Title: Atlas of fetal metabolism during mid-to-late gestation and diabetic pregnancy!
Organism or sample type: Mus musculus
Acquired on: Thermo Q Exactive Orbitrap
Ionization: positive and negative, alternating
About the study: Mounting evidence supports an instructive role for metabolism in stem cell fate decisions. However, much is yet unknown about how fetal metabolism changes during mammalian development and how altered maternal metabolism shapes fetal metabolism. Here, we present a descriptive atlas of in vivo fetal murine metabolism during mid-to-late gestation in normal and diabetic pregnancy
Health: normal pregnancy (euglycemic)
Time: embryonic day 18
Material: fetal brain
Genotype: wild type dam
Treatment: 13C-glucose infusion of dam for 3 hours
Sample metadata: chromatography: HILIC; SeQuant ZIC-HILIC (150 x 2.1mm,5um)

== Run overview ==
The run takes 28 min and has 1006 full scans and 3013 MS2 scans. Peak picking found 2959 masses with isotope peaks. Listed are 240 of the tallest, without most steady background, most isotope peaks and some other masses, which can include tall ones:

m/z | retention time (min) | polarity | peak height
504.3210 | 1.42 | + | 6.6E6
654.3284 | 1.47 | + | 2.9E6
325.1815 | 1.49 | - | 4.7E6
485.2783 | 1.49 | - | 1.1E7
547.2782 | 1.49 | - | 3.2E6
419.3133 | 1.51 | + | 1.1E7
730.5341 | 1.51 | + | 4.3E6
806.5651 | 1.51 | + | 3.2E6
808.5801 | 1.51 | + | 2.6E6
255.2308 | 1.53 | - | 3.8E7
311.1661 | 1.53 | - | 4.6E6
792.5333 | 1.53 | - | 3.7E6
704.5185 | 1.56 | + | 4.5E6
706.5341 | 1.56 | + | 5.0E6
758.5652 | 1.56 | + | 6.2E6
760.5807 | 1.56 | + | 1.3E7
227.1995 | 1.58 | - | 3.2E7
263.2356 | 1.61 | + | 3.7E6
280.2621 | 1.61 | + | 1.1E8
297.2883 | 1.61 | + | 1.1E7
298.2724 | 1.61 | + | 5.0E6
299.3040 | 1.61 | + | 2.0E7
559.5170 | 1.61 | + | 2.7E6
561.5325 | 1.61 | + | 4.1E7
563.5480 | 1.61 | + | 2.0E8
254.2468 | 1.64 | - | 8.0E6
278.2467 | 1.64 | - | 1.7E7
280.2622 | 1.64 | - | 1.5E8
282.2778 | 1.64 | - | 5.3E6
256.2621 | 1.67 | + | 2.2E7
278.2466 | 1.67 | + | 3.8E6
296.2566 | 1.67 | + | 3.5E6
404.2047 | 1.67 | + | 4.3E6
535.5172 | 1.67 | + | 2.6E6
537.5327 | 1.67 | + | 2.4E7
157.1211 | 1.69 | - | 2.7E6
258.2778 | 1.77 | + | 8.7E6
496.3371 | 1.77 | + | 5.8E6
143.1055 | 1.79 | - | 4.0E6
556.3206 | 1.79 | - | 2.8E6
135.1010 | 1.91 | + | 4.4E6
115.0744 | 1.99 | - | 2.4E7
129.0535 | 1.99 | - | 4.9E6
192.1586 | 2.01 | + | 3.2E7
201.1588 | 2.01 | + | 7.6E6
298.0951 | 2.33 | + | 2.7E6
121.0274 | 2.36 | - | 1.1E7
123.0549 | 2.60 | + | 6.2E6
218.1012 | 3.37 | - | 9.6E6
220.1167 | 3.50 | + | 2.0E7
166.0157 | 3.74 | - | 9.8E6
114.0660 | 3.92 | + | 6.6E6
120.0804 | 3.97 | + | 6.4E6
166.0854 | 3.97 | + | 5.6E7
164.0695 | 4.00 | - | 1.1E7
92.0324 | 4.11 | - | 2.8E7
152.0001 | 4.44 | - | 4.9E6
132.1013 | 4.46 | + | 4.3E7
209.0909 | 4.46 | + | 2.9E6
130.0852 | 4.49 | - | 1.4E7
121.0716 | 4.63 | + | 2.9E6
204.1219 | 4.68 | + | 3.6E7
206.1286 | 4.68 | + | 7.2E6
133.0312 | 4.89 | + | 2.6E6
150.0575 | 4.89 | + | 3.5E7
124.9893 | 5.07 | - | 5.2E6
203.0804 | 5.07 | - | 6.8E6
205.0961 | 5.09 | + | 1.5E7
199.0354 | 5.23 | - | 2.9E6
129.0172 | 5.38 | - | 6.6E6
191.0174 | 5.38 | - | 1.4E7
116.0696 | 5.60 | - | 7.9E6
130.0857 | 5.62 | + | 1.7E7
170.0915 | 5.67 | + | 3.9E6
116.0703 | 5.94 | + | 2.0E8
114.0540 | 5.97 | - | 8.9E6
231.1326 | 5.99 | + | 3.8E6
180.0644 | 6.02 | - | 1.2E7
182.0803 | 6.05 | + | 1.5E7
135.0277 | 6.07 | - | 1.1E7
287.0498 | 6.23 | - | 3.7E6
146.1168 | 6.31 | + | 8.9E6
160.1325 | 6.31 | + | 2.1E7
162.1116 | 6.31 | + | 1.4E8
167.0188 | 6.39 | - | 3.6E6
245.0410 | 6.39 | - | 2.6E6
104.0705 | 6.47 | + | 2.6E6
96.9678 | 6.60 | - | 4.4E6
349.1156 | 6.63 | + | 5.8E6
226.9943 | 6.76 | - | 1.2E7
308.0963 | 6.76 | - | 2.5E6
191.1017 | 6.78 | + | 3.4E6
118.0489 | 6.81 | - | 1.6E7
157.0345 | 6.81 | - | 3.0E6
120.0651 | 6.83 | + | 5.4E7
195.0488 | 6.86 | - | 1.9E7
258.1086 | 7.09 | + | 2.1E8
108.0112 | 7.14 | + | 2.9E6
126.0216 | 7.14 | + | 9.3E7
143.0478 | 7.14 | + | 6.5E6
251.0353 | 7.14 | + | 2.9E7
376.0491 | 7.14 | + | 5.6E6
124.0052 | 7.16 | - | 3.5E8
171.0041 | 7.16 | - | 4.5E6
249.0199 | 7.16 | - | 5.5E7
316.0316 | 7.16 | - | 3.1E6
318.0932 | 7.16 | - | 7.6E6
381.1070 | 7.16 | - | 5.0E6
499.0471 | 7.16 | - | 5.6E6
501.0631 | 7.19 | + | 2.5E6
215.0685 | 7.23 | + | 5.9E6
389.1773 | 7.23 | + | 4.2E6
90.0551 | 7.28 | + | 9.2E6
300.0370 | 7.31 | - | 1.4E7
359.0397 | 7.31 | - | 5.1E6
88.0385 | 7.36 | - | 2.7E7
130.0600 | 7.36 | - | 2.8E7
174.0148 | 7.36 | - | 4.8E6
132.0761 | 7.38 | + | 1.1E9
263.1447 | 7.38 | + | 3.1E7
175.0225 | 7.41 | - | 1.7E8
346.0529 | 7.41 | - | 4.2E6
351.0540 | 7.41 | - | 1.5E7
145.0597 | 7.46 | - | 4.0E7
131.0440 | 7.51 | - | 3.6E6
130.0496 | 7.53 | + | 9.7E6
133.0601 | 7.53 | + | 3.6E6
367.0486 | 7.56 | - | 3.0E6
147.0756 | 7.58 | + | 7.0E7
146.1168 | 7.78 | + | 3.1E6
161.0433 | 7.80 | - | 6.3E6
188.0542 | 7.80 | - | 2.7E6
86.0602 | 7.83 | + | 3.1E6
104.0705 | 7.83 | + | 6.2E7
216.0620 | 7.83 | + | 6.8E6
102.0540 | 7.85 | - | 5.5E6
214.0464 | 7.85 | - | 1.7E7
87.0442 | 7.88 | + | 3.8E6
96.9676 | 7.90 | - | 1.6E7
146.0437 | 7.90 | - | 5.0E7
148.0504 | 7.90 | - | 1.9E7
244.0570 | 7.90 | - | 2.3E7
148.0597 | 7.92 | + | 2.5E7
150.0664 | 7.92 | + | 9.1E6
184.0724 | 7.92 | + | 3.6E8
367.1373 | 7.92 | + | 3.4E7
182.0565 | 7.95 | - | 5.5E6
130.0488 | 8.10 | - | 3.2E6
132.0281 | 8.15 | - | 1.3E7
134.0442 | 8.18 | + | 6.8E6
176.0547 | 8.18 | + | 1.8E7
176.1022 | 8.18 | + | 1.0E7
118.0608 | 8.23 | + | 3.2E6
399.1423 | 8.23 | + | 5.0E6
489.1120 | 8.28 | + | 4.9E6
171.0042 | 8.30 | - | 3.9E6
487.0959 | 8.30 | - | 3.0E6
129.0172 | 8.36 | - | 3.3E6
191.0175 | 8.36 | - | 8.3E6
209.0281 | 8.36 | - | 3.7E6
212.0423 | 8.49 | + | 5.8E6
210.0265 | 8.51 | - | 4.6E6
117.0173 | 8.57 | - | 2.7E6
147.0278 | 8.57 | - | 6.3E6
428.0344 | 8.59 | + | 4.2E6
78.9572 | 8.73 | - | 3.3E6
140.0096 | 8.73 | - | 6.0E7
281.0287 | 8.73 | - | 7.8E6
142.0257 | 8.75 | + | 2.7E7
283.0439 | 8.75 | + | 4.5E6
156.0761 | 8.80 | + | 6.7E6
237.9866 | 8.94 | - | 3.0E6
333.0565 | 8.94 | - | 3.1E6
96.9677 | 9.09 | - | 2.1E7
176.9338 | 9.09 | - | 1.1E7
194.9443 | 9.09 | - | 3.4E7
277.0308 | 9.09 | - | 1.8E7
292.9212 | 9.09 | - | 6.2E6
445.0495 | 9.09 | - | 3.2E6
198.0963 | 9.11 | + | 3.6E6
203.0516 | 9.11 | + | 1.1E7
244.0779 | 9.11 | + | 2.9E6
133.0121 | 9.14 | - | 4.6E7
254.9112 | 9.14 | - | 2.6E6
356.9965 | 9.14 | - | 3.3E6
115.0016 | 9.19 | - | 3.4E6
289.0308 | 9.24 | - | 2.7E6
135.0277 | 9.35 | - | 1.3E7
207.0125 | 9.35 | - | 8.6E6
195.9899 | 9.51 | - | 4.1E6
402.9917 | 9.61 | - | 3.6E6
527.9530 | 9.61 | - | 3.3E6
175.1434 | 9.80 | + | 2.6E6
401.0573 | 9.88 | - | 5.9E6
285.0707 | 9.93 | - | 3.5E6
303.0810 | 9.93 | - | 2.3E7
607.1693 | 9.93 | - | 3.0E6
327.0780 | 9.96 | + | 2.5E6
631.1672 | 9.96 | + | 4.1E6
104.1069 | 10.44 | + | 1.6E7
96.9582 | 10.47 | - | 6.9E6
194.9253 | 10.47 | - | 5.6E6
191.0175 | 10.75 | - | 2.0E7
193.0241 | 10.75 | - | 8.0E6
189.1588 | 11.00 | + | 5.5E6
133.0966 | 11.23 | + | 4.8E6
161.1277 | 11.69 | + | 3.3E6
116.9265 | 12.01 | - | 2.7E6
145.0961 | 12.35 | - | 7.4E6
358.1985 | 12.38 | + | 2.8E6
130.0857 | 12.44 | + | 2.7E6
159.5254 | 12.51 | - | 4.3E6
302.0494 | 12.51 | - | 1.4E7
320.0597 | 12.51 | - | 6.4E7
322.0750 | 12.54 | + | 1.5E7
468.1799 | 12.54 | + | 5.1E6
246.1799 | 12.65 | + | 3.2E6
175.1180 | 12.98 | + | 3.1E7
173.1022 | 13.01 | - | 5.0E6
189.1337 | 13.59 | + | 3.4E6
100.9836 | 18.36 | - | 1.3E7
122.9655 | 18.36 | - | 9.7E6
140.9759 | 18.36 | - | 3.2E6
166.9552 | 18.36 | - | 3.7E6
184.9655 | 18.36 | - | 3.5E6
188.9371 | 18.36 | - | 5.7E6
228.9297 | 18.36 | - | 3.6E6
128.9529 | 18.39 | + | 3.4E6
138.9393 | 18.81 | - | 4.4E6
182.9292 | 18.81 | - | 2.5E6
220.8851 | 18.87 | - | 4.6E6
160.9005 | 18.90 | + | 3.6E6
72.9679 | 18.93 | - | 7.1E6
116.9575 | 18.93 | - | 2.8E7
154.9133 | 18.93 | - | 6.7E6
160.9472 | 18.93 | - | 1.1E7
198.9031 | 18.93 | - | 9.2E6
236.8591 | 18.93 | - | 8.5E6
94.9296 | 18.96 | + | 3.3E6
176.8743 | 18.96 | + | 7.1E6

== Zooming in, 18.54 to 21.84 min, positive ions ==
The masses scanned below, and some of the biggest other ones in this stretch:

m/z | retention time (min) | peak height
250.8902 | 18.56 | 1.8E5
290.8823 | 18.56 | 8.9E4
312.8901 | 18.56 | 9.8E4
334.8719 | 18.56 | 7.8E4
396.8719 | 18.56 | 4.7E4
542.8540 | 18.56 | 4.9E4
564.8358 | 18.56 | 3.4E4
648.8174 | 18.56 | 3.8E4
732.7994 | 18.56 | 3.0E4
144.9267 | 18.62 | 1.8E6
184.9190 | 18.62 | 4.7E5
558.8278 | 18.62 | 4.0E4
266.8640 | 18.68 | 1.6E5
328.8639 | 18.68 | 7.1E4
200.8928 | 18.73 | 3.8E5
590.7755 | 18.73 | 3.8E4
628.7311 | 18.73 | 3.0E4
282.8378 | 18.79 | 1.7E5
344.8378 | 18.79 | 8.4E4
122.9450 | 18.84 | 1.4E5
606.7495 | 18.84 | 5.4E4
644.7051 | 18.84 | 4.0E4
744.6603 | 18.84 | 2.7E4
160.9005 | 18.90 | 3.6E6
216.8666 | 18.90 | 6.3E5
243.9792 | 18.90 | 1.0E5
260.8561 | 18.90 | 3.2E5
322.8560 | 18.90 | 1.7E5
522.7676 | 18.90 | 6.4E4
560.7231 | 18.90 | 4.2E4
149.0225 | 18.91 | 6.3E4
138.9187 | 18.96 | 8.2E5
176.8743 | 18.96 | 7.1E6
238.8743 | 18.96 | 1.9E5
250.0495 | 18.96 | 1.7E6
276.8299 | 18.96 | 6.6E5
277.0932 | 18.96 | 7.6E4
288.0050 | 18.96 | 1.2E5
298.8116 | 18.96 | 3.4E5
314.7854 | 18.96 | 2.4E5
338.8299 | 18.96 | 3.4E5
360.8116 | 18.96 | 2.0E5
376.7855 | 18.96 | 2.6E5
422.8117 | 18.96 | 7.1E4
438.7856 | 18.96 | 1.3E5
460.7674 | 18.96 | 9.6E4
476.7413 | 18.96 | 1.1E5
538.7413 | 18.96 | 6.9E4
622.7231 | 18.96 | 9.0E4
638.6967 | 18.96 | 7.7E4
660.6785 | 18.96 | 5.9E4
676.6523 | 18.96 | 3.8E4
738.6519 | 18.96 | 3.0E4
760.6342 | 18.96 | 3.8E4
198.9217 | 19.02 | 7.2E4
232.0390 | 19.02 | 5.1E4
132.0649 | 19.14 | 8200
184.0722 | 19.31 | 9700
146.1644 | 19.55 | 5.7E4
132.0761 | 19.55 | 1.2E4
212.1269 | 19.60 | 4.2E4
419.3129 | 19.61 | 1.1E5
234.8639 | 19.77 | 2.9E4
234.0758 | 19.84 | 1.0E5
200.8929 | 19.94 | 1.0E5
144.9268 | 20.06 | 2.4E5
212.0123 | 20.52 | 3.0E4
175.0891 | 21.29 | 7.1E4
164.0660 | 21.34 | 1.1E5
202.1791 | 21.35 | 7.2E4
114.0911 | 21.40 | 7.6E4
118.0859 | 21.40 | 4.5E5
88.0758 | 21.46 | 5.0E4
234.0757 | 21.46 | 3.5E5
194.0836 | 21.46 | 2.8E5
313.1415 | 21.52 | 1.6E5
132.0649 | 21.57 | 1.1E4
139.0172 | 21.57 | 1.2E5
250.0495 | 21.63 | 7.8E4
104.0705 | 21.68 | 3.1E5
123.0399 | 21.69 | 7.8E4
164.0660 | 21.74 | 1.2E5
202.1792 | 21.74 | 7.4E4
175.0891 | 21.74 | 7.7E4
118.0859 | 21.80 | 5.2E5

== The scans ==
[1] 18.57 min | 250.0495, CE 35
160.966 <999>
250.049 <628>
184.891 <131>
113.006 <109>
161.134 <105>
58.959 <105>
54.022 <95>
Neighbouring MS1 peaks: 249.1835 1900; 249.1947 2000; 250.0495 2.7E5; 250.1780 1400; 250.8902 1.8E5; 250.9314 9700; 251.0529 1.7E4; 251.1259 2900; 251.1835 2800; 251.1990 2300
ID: Likely inorganic or metal-containing ion.

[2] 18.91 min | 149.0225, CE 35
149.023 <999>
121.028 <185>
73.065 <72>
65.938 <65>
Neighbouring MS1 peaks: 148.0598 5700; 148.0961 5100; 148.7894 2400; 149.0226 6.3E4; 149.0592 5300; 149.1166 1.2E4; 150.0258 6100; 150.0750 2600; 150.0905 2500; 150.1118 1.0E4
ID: Ion formula C8H5O3+; adduct and structure open.

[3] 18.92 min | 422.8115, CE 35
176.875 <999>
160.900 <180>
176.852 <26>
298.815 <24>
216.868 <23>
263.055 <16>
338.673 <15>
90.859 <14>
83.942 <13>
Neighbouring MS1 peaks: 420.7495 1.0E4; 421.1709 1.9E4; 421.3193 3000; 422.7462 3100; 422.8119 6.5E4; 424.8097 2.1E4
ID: Likely inorganic or metal-containing ion.

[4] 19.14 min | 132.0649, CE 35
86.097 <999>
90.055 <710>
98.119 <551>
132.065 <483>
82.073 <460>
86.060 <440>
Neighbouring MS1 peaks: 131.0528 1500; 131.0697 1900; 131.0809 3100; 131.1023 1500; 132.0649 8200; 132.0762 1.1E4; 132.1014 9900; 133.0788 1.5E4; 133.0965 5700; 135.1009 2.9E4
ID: Ion C5H10NO3+, likely [M+H]+ of C5H9NO3; structure open. The spectrum may be mixed.

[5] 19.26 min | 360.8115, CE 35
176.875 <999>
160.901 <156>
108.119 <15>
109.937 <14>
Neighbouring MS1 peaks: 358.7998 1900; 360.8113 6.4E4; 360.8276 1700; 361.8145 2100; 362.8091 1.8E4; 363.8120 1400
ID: Likely inorganic or metal-containing ion.

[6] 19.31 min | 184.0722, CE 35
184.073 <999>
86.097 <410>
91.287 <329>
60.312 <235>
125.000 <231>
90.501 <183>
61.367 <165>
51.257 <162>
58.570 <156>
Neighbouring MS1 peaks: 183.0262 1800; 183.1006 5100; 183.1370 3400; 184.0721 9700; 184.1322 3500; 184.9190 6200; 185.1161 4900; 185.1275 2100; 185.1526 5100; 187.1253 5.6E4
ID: Fragment formulas: 125.000 C2H6O4P+, 86.097 C5H12N+. Ion formula C5H15NO4P+; adduct and structure open.

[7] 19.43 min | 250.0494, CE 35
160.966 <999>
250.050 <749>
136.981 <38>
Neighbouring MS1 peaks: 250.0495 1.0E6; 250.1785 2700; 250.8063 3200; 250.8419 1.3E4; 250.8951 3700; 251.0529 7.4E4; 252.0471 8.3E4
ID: Ion formula C7H17KNO4S+; adduct and structure open. Another ion of the same compound would help confirm this.

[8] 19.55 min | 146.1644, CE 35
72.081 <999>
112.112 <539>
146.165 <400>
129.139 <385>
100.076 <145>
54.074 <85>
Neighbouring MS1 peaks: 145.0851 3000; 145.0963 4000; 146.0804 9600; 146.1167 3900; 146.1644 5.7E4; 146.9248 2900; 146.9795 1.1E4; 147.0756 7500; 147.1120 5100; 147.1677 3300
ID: Ion C7H20N3+, likely [M+H]+ of C7H19N3; structure open. Likely class: Organonitrogen compounds.

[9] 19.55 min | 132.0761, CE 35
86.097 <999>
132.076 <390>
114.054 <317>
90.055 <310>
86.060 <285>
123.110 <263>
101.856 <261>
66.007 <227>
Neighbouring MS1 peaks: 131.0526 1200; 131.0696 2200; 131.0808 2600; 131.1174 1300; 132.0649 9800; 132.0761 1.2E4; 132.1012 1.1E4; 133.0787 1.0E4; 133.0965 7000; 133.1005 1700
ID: By mass alone: 90.055 C3H8NO2+, 86.060 C4H8NO+. The spectrum may be mixed.

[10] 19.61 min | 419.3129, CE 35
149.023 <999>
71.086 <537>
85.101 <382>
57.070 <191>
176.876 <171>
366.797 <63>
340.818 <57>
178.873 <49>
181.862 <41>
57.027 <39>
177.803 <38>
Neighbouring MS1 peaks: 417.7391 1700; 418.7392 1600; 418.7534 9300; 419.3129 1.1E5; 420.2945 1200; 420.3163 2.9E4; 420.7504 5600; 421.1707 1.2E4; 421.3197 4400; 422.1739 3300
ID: Ion C26H43O4+, likely [M+H]+ of C26H42O4; structure open. Likely class: Benzene and substituted derivatives.

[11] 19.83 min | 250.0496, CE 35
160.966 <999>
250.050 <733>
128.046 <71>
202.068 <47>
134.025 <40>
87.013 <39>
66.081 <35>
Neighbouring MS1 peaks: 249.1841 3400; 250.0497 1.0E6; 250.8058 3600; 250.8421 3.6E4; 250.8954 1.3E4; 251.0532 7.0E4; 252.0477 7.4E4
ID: Ion formula C7H17KNO4S+; adduct and structure open. Another ion of the same compound would help confirm this.

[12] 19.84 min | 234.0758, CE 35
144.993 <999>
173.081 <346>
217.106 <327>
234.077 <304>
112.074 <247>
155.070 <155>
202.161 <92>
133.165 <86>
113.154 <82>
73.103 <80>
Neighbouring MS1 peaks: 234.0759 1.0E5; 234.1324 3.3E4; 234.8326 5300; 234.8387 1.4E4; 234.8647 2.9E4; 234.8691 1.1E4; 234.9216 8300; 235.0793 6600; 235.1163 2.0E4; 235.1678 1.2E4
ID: Ion formula C7H17NNaO4S+; adduct and structure open. Another ion of the same compound would help confirm this.

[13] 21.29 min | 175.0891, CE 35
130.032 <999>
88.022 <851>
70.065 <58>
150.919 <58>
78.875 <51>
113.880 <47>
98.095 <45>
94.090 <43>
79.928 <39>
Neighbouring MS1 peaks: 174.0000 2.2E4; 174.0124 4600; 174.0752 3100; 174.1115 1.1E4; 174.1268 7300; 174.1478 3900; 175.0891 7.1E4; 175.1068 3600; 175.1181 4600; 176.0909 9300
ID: Tentative composition C7H15N2OS+.
Possible structures for C7H14N2OS [M+H]+ (probability): N,N-dimethylmorpholine-4-carbothioamide, CN(C)C(=S)N1CCOCC1 0.22; something else 0.78

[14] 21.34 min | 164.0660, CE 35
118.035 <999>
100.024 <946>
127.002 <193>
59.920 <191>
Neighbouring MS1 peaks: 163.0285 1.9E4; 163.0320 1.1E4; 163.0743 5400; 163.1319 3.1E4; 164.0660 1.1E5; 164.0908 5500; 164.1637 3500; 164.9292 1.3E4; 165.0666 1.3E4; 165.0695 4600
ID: Reads as magnesium adduct ion (MgC6H10N3O+). A better scan would help confirm this.

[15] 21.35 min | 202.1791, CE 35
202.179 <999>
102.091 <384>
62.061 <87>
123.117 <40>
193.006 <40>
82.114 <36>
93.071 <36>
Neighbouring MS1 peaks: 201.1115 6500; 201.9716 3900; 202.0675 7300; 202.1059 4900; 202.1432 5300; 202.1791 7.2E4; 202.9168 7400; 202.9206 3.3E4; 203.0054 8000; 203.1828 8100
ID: Fragment formulas: 123.117 C9H15+, 102.091 C5H12NO+, 62.061 C2H8NO+. [M+H]+ of C11H23NO2, probably 4-Hydroxy-1-(2-hydroxyethyl)-2,2,6,6-tetramethylpiperidine, CC1(C)CC(O)CC(C)(C)N1CCO. Likely class: Piperidines.
Possible structures for C11H23NO2 [M+H]+ (probability): 4-Hydroxy-1-(2-hydroxyethyl)-2,2,6,6-tetramethylpiperidine, CC1(C)CC(O)CC(C)(C)N1CCO 0.77; 1-(2-hydroxyethyl)-2,2,5,6-tetramethylpiperidin-4-ol, CC1C(O)CC(C)(C)N(CCO)C1C 0.04; 1-(2-hydroxyethyl)-2,2,5,5-tetramethylpiperidin-4-ol, CC1(C)CN(CCO)C(C)(C)CC1O 0.04; something else 0.15

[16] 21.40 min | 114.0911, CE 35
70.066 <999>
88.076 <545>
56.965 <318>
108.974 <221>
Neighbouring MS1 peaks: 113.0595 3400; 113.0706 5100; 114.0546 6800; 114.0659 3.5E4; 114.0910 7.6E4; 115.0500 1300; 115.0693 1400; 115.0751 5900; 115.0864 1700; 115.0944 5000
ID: Assigned product ions: 88.076 C4H10NO+, 70.066 C4H8N+. Ion formula C6H12NO+; adduct and structure open.

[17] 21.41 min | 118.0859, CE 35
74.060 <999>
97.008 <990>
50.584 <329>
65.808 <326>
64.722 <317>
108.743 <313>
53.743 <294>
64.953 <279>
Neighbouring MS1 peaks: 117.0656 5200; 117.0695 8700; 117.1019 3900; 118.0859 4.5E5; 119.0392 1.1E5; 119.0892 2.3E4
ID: Ion formula C5H12NO2+; adduct and structure open. Some main peaks are unassigned, so the spectrum may be mixed.

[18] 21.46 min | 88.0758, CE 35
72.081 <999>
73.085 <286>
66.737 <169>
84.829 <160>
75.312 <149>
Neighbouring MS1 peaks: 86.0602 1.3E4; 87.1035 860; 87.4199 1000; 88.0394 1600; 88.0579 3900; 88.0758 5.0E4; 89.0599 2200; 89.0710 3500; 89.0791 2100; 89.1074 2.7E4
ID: Ion formula C4H10NO+; adduct and structure open.

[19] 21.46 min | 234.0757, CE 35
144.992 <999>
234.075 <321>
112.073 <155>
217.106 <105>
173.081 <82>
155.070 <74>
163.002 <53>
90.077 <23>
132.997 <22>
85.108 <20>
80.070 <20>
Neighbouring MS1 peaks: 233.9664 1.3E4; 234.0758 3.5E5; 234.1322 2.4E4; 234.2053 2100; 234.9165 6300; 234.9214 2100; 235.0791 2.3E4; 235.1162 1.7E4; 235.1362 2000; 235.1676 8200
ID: Fragment formulas: 163.002 C3H8NaO4S+, 144.992 C3H6NaO3S+, 112.073 C4H11NNaO+. Tentatively C[N+](C)(CCO)CCCS(=O)(=O)[O-] (C7H17NO4S, [M+Na]+). Likely class: Organic sulfonic acids and derivatives.
Possible structures for C7H17NO4S [M+Na]+ (probability): C[N+](C)(CCO)CCCS(=O)(=O)[O-] 0.59; something else 0.41

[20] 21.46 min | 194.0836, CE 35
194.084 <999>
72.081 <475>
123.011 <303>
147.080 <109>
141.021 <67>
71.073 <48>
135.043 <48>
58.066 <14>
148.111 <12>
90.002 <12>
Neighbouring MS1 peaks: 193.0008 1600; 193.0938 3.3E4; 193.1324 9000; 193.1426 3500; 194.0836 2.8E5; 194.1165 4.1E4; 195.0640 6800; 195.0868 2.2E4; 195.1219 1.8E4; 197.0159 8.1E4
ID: Tentative composition C7H16NO3S+.

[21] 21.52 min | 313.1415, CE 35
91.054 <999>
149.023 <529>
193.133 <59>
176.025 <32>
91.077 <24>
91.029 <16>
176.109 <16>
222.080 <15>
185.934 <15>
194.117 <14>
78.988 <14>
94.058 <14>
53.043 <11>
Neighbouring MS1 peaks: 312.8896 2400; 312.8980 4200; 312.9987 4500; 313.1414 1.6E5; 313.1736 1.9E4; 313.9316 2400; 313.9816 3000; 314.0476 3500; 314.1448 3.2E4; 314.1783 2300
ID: [M+H]+ of C19H20O4; probably Benzyl butyl phthalate, CCCCOC(=O)c1ccccc1C(=O)OCc1ccccc1 or a near isomer. Likely class: Benzene and substituted derivatives.

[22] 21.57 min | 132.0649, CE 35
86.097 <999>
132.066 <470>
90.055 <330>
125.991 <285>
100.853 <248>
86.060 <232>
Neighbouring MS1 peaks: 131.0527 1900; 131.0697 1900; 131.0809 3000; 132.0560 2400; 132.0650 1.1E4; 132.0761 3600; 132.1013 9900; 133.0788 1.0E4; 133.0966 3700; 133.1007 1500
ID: Assigned ions: 90.055 C3H8NO2+, 86.060 C4H8NO+. Ion C5H10NO3+, likely [M+H]+ of C5H9NO3; structure open. Some main peaks are unassigned, so the spectrum may be mixed. The spectrum may be mixed.

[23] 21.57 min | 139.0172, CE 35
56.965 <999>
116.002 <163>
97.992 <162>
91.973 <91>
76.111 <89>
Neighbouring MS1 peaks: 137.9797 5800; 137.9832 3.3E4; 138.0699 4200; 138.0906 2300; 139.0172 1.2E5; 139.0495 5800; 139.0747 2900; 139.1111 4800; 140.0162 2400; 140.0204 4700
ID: Reads as calcium adduct ion (CaC4H7N2O+). A better scan would help confirm this.

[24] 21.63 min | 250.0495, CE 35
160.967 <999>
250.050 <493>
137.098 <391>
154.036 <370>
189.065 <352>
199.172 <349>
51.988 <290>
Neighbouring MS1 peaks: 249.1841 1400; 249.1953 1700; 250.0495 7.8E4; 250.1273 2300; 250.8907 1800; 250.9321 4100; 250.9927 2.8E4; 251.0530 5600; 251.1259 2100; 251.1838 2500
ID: Ion formula C7H17KNO4S+; adduct and structure open. Another ion of the same compound would help confirm this. Some main peaks are unassigned, so the spectrum may be mixed.

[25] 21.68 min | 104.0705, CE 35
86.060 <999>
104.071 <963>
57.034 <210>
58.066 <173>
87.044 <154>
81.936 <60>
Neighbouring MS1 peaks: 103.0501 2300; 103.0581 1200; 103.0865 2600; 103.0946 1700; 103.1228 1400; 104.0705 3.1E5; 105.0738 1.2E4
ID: Tentatively 3-aminoisobutanoic acid, CC(CN)C(=O)O (C4H9NO2, [M+H]+).
Possible structures for C4H9NO2 [M+H]+ (probability): 3-aminoisobutanoic acid, CC(CN)C(=O)O 0.62; something else 0.38

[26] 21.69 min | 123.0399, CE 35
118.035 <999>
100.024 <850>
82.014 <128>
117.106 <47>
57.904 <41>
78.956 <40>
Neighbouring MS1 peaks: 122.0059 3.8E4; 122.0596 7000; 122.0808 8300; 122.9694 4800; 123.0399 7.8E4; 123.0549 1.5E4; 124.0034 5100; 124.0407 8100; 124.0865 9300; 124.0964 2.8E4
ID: Reads as magnesium adduct ion (MgC4H7N2O+).

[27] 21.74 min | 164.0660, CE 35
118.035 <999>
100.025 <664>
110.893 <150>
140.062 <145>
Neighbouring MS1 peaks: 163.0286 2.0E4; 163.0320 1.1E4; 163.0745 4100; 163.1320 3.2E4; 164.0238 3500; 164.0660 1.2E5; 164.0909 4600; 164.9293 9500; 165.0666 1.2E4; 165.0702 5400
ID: Reads as magnesium adduct ion (MgC6H10N3O+). A better scan would help confirm this.

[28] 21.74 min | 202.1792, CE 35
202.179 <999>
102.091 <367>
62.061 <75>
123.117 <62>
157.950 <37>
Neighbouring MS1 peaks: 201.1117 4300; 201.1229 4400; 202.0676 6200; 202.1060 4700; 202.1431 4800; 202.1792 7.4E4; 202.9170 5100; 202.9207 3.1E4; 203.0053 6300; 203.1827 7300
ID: Assigned product ions: 123.117 C9H15+, 102.091 C5H12NO+, 62.061 C2H8NO+. [M+H]+ of C11H23NO2, probably 4-Hydroxy-1-(2-hydroxyethyl)-2,2,6,6-tetramethylpiperidine, CC1(C)CC(O)CC(C)(C)N1CCO. Likely class: Piperidines.
Possible structures for C11H23NO2 [M+H]+ (probability): 4-Hydroxy-1-(2-hydroxyethyl)-2,2,6,6-tetramethylpiperidine, CC1(C)CC(O)CC(C)(C)N1CCO 0.78; 1-(2-hydroxyethyl)-2,2,5,6-tetramethylpiperidin-4-ol, CC1C(O)CC(C)(C)N(CCO)C1C 0.04; 1-(2-hydroxyethyl)-2,2,5,5-tetramethylpiperidin-4-ol, CC1(C)CN(CCO)C(C)(C)CC1O 0.04; something else 0.14

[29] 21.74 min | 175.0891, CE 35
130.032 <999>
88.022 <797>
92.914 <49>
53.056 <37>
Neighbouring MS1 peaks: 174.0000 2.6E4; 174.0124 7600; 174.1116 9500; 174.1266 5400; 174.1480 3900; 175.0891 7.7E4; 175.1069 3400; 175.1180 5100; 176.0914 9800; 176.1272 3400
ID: Tentatively N,N-dimethylmorpholine-4-carbothioamide, CN(C)C(=S)N1CCOCC1 (C7H14N2OS, [M+H]+). A better scan would help confirm this.
Possible structures for C7H14N2OS [M+H]+ (probability): N,N-dimethylmorpholine-4-carbothioamide, CN(C)C(=S)N1CCOCC1 0.55; something else 0.45

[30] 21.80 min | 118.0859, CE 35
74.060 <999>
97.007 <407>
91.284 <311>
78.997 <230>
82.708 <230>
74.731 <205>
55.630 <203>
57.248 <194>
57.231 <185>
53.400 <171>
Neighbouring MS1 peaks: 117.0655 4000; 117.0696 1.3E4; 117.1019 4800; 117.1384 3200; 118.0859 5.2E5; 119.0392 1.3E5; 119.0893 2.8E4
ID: Ion formula C5H12NO2+; adduct and structure open. Some main peaks are unassigned, so the spectrum may be mixed.

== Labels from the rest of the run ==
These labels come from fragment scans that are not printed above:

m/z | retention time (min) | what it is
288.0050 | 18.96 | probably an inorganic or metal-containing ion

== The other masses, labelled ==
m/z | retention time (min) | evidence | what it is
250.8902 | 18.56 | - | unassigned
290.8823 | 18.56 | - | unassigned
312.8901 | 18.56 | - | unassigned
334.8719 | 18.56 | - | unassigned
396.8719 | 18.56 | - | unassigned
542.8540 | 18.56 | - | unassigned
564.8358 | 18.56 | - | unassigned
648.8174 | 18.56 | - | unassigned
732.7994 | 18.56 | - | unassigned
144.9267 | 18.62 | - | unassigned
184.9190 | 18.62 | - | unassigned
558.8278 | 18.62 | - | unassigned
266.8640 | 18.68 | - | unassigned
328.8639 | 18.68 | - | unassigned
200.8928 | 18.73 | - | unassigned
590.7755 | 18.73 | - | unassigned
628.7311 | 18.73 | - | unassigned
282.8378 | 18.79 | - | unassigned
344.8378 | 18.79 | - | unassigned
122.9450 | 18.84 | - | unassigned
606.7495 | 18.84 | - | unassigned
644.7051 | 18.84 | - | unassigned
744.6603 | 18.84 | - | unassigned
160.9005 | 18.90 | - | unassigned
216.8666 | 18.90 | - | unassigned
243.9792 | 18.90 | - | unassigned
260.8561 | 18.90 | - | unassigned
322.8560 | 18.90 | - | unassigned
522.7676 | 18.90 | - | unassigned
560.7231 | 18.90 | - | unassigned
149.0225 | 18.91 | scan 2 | C8H5O3+
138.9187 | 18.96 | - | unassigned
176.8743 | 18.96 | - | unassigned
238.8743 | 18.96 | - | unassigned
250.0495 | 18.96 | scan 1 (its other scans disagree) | probably an inorganic or metal-containing ion
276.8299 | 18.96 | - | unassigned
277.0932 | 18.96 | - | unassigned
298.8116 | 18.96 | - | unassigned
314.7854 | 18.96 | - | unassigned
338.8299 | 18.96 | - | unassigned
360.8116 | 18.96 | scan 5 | probably an inorganic or metal-containing ion
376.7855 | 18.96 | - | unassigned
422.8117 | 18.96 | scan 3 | probably an inorganic or metal-containing ion
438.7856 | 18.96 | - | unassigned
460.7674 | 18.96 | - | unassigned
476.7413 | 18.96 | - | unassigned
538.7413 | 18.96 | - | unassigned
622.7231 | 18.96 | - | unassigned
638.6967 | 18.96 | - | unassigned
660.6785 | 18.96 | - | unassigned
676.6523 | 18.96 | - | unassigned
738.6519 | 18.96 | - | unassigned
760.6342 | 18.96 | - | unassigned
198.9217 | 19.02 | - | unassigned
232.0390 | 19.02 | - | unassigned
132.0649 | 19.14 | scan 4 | probably C5H9NO3 [M+H]+ (the spectrum may be mixed)
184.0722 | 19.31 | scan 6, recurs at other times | probably C5H15NO4P+ (perhaps background, or a peak's tail)
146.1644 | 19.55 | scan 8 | probably C7H19N3 [M+H]+
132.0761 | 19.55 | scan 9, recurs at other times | unassigned (perhaps background, or a peak's tail)
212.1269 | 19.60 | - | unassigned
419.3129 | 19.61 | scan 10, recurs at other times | probably C26H42O4 [M+H]+ (perhaps background, or a peak's tail)
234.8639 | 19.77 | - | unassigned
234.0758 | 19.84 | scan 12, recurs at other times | probably C7H17NNaO4S+ (perhaps background, or a peak's tail)
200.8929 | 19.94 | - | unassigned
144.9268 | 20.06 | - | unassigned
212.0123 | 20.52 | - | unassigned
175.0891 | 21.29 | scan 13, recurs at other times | tentatively C7H15N2OS+ (perhaps background, or a peak's tail)
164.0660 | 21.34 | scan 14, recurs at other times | probably a magnesium adduct ion (perhaps background, or a peak's tail)
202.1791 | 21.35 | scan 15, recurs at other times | likely 4-Hydroxy-1-(2-hydroxyethyl)-2,2,6,6-tetramethylpiperidine, C11H23NO2 [M+H]+, usually a lab contaminant (perhaps background, or a peak's tail)
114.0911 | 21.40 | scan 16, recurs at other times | C6H12NO+ (perhaps background, or a peak's tail)
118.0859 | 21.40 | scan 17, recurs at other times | probably C5H12NO2+ (the spectrum may be mixed) (perhaps background, or a peak's tail)
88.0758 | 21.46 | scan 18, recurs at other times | probably C4H10NO+ (perhaps background, or a peak's tail)
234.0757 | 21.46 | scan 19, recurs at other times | tentatively C[N+](C)(CCO)CCCS(=O)(=O)[O-], C7H17NO4S [M+Na]+, usually a lab contaminant (perhaps background, or a peak's tail)
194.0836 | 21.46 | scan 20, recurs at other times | tentatively C7H16NO3S+ (perhaps background, or a peak's tail)
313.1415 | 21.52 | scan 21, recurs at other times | likely Benzyl butyl phthalate or an isomer, C19H20O4 [M+H]+, usually a lab contaminant (perhaps background, or a peak's tail)
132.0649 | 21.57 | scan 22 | probably C5H9NO3 [M+H]+ (the spectrum may be mixed)
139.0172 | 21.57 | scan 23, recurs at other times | probably a calcium adduct ion (perhaps background, or a peak's tail)
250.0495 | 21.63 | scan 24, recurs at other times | probably C7H17KNO4S+ (the spectrum may be mixed) (perhaps background, or a peak's tail)
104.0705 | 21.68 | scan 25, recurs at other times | tentatively 3-aminoisobutanoic acid, C4H9NO2 [M+H]+ (perhaps background, or a peak's tail)
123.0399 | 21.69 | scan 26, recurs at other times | probably a magnesium adduct ion (perhaps background, or a peak's tail)
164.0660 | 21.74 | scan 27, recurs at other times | probably a magnesium adduct ion (perhaps background, or a peak's tail)
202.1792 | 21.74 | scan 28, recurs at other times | likely 4-Hydroxy-1-(2-hydroxyethyl)-2,2,6,6-tetramethylpiperidine, C11H23NO2 [M+H]+, usually a lab contaminant (perhaps background, or a peak's tail)
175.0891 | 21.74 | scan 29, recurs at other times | tentatively N,N-dimethylmorpholine-4-carbothioamide, C7H14N2OS [M+H]+ (perhaps background, or a peak's tail)
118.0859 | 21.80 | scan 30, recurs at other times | probably C5H12NO2+ (the spectrum may be mixed) (perhaps background, or a peak's tail)